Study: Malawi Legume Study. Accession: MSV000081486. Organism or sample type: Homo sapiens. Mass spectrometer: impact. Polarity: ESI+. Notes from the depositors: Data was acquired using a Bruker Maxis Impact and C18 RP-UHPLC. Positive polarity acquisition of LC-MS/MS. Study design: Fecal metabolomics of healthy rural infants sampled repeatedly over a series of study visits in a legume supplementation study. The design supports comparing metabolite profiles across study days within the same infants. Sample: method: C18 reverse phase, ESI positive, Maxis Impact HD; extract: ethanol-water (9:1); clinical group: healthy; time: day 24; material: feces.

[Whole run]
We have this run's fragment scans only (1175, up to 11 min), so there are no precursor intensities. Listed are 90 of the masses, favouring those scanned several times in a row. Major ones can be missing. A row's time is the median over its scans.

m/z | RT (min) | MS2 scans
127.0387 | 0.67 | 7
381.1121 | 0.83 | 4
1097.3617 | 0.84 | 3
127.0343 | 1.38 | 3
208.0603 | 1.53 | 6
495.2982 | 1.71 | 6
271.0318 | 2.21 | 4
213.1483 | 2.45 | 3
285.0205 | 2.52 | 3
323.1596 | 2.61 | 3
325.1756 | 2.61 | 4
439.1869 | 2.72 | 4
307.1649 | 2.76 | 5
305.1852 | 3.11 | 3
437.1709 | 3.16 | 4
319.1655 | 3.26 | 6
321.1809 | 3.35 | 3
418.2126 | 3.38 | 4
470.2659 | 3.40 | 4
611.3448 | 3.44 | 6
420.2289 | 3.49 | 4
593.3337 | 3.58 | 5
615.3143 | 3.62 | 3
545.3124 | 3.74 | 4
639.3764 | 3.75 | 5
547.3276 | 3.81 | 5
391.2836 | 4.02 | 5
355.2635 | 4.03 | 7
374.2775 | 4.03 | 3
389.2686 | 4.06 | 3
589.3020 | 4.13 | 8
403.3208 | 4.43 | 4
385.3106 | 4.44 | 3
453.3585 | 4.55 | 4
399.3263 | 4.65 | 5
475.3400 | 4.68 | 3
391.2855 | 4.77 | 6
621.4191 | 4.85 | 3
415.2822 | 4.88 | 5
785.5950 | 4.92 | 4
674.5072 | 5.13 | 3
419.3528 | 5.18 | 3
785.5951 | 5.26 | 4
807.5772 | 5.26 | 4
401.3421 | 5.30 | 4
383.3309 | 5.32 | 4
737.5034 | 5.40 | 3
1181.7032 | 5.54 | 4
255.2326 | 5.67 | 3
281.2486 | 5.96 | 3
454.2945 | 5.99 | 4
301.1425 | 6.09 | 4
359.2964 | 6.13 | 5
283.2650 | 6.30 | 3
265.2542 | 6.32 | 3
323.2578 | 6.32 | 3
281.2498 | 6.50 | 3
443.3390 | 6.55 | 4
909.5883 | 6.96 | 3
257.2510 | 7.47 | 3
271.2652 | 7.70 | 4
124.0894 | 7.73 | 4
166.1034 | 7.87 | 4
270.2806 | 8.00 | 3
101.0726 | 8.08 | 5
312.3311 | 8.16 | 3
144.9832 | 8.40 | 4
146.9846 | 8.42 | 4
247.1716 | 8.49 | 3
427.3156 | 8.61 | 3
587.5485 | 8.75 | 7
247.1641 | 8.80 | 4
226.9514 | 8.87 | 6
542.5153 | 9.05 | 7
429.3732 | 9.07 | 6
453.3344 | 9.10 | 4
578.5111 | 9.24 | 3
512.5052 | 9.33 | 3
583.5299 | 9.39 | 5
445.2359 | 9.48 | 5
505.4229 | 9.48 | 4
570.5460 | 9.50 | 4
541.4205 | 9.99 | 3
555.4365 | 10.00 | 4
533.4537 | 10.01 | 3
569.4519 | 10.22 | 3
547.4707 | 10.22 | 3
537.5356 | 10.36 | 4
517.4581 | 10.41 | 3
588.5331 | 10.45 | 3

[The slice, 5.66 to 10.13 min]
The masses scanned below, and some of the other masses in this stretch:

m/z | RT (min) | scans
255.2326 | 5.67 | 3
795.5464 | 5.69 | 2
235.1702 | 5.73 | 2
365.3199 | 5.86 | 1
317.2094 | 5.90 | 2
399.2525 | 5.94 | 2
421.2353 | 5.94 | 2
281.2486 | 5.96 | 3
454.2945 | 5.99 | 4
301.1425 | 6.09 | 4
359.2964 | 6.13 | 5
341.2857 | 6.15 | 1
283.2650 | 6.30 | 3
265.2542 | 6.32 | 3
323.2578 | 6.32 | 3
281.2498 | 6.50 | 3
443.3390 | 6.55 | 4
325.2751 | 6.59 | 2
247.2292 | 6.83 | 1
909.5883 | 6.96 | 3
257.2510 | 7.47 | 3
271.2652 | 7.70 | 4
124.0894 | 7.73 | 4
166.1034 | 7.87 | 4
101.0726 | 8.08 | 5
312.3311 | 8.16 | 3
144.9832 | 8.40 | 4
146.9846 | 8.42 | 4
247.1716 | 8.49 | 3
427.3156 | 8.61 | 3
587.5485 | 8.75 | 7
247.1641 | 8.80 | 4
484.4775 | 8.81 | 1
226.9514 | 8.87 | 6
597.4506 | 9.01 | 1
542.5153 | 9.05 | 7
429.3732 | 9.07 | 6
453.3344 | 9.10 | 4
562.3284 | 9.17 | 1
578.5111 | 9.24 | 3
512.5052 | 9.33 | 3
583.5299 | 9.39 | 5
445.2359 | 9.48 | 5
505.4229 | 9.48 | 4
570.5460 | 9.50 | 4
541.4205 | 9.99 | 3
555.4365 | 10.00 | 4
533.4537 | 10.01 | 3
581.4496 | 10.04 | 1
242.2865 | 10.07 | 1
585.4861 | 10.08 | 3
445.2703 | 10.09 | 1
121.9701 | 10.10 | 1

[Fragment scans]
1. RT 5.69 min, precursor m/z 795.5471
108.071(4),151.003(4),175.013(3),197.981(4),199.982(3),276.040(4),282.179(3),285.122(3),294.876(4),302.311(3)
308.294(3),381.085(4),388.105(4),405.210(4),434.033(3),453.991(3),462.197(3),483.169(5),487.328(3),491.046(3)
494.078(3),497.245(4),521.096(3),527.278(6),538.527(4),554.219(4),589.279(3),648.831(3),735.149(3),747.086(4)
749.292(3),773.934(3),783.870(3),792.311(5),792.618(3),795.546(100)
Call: Composition C39H80NaO14+; not identified further. Another ion of the same compound would help confirm this.

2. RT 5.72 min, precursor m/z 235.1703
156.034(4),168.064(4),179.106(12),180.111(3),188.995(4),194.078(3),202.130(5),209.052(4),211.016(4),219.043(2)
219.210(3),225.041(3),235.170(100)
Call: Best ion formula, uncertain: C15H23O2+.

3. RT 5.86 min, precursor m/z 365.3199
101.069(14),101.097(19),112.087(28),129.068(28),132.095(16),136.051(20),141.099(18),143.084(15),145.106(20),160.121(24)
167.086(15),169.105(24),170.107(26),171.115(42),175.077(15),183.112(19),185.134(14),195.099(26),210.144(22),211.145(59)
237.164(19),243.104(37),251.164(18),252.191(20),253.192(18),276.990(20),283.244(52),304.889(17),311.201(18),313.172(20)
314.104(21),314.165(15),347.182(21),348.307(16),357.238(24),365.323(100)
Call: Fragments with one fitting formula: 101.097 C6H13O+. No formula scored well. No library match.

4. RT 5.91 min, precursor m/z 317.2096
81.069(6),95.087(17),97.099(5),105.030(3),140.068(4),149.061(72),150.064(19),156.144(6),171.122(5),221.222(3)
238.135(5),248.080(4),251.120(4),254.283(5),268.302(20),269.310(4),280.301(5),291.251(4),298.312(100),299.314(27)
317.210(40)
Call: Best ion formula, uncertain: C20H29O3+. A better scan would help confirm this.

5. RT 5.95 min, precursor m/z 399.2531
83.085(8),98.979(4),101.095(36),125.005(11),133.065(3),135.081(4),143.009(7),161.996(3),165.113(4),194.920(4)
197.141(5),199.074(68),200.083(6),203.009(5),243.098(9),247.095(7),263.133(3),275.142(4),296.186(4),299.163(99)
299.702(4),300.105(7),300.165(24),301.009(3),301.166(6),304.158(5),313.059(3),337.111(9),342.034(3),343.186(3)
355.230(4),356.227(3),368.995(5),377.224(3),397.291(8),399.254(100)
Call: [M+H]+ of C18H39O7P. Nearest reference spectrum Tri(butoxyethyl)phosphate, CCCCOCCOP(=O)(OCCOCCCC)OCCOCCCC; the fit is partial, so an isomer is as likely.
Peaks: 83.085 = C6H11+; 101.095 = C6H13O+; 243.098 = C8H20O6P+; 299.163 = C12H28O6P+; 399.254 = precursor

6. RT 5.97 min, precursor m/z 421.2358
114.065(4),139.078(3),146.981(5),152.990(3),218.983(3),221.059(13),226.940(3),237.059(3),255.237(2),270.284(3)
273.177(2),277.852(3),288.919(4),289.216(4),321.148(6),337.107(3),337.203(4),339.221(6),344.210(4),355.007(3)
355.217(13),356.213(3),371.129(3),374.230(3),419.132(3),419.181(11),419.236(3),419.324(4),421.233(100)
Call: Comes out with scan 5, and together they fit one molecule, C18H39O7P, as [M+H]+ there and [M+Na]+ here. So this ion is probably C18H39NaO7P+.

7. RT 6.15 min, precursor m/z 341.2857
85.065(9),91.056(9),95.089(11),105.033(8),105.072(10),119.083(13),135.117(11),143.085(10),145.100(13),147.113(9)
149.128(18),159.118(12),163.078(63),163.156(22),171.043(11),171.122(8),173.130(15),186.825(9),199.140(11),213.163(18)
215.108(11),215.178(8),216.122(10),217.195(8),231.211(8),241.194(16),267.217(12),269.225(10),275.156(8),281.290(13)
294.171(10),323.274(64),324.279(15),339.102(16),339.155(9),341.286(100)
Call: Best ion formula, uncertain: C24H37O+.

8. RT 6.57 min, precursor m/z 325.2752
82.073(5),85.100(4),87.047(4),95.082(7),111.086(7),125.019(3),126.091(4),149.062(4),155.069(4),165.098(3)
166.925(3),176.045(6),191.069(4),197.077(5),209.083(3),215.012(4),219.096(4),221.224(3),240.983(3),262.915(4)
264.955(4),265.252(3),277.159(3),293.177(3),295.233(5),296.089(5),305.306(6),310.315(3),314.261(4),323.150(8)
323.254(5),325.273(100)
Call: Best ion formula, uncertain: C20H37O3+. A better scan would help confirm this.

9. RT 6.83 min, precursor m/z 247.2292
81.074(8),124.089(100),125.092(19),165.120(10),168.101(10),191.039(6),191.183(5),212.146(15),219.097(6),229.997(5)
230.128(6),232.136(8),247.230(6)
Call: Best ion formula, uncertain: C14H31O3+. Another ion of the same compound would help confirm this.

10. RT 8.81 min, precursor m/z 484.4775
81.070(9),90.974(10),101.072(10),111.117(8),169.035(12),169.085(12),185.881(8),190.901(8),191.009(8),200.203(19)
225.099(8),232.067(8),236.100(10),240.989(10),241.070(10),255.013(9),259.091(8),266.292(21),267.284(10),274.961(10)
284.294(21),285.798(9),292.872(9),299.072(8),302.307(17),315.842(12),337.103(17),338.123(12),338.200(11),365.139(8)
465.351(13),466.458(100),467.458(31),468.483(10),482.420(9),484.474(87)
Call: Fragments with one fitting formula: 111.117 C8H15+, 101.072 C4H9N2O+, 81.070 C6H9+. No formula scored well. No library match.

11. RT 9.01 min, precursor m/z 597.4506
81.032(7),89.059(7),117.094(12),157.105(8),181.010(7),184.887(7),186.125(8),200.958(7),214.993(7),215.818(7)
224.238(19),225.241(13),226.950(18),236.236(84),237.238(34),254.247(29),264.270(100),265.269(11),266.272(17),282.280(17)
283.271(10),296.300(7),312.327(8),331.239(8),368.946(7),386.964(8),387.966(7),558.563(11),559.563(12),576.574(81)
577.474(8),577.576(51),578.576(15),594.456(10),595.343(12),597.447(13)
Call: Best ion formula, uncertain: C36H62NaO5+. Another ion of the same compound would help confirm this. Much of the strong signal is not assigned to this ion.

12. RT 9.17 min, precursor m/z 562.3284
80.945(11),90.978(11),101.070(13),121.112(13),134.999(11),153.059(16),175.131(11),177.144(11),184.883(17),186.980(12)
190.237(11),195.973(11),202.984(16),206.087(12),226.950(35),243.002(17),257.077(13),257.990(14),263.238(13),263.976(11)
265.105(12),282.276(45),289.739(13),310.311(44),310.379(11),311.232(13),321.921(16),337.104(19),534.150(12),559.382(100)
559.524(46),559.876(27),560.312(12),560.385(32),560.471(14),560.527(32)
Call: Fragments with one fitting formula: 101.070 C4H9N2O+. No formula scored well. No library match.

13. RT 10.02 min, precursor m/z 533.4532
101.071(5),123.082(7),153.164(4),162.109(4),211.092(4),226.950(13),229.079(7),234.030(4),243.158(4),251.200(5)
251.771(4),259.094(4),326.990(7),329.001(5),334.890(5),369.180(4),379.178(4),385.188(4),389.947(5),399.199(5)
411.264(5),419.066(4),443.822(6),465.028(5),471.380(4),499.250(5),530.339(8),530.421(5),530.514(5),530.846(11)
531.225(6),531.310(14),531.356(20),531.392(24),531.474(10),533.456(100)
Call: Best ion formula, uncertain: C32H62NaO4+. Another ion of the same compound would help confirm this.

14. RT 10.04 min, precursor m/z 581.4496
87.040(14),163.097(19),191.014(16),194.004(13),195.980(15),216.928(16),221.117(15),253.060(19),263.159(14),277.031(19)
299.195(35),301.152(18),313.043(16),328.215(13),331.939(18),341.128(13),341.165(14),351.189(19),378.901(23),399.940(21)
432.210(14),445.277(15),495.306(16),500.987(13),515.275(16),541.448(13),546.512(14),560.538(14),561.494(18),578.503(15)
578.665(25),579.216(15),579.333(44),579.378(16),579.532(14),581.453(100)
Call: Best ion formula, uncertain: C36H62NaO4+. A better scan would help confirm this. Much of the strong signal is not assigned to this ion.

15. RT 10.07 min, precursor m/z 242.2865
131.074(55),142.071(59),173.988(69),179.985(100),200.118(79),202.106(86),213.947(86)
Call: Best ion formula, uncertain: C16H36N+. A better scan would help confirm this.

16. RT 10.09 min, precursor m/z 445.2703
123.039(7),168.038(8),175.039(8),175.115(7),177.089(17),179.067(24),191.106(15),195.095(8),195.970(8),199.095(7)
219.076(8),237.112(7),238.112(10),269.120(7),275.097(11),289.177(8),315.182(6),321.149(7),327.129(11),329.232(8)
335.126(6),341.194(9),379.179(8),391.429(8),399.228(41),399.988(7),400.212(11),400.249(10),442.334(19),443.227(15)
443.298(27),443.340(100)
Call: Neutral losses: C2H7N to 400.212, C2H6O to 399.228. No formula scored well. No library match.

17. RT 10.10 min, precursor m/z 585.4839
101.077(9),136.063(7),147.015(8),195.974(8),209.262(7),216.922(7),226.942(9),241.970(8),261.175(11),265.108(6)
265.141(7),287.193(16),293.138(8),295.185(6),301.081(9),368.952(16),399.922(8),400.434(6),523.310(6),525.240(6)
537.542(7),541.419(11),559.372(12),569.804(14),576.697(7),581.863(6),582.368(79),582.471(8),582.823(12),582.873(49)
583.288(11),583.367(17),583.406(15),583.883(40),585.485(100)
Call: Composition C36H66NaO4+; not identified further. A better scan would help confirm this. Much of the strong signal is not assigned to this ion.

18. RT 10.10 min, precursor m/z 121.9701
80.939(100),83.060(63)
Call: Likely inorganic or metal-containing ion. A better scan would help confirm this. Estimated probability 0.53.

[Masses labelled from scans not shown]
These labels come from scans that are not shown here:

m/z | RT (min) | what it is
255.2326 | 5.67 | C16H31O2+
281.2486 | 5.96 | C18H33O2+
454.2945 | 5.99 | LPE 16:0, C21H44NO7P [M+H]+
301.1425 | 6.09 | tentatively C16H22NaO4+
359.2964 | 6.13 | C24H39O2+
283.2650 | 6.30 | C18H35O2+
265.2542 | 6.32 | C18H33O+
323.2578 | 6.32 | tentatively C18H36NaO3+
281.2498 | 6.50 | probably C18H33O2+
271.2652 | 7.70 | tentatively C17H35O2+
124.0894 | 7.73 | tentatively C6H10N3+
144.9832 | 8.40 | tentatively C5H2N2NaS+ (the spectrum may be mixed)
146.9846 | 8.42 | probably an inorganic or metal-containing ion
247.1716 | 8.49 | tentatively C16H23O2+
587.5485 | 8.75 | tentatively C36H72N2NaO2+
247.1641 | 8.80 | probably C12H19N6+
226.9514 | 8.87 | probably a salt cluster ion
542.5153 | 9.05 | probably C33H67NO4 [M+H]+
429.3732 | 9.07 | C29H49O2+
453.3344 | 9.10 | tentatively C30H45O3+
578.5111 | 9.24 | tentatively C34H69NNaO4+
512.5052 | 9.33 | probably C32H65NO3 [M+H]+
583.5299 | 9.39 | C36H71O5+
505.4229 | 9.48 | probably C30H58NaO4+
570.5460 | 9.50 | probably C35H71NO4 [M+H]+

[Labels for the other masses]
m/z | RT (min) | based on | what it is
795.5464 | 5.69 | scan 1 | probably C39H80NaO14+
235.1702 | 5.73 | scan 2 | tentatively C15H23O2+
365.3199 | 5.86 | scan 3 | unknown
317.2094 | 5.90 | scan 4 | tentatively C20H29O3+
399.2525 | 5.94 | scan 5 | tentatively Tri(butoxyethyl)phosphate or an isomer, C18H39O7P [M+H]+, usually a lab contaminant
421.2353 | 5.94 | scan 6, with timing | probably [M+Na]+ of the molecule that gives 399.2525 (tentatively Tri(butoxyethyl)phosphate or an isomer), usually a lab contaminant
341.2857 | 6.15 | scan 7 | tentatively C24H37O+
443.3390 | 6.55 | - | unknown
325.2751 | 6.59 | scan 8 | tentatively C20H37O3+
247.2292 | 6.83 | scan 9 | tentatively C14H31O3+
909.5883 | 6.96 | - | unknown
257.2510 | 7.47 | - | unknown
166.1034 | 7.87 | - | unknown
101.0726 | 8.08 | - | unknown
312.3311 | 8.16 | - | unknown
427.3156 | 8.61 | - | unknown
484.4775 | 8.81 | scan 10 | unknown
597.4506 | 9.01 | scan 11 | tentatively C36H62NaO5+ (the spectrum may be mixed)
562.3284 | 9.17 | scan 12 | unknown
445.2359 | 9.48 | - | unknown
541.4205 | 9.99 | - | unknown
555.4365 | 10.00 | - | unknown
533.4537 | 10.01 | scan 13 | tentatively C32H62NaO4+
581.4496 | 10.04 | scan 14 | tentatively C36H62NaO4+ (the spectrum may be mixed)
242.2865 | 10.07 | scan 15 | tentatively C16H36N+
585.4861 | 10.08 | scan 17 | probably C36H66NaO4+ (the spectrum may be mixed)
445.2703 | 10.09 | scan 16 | unknown
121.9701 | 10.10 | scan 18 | probably an inorganic or metal-containing ion

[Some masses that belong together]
- At 5.94 min, 2 masses probably come from one molecule, tentatively Tri(butoxyethyl)phosphate or an isomer (C18H39O7P), usually a lab contaminant: 399.2525 [M+H]+ and 421.2353 [M+Na]+.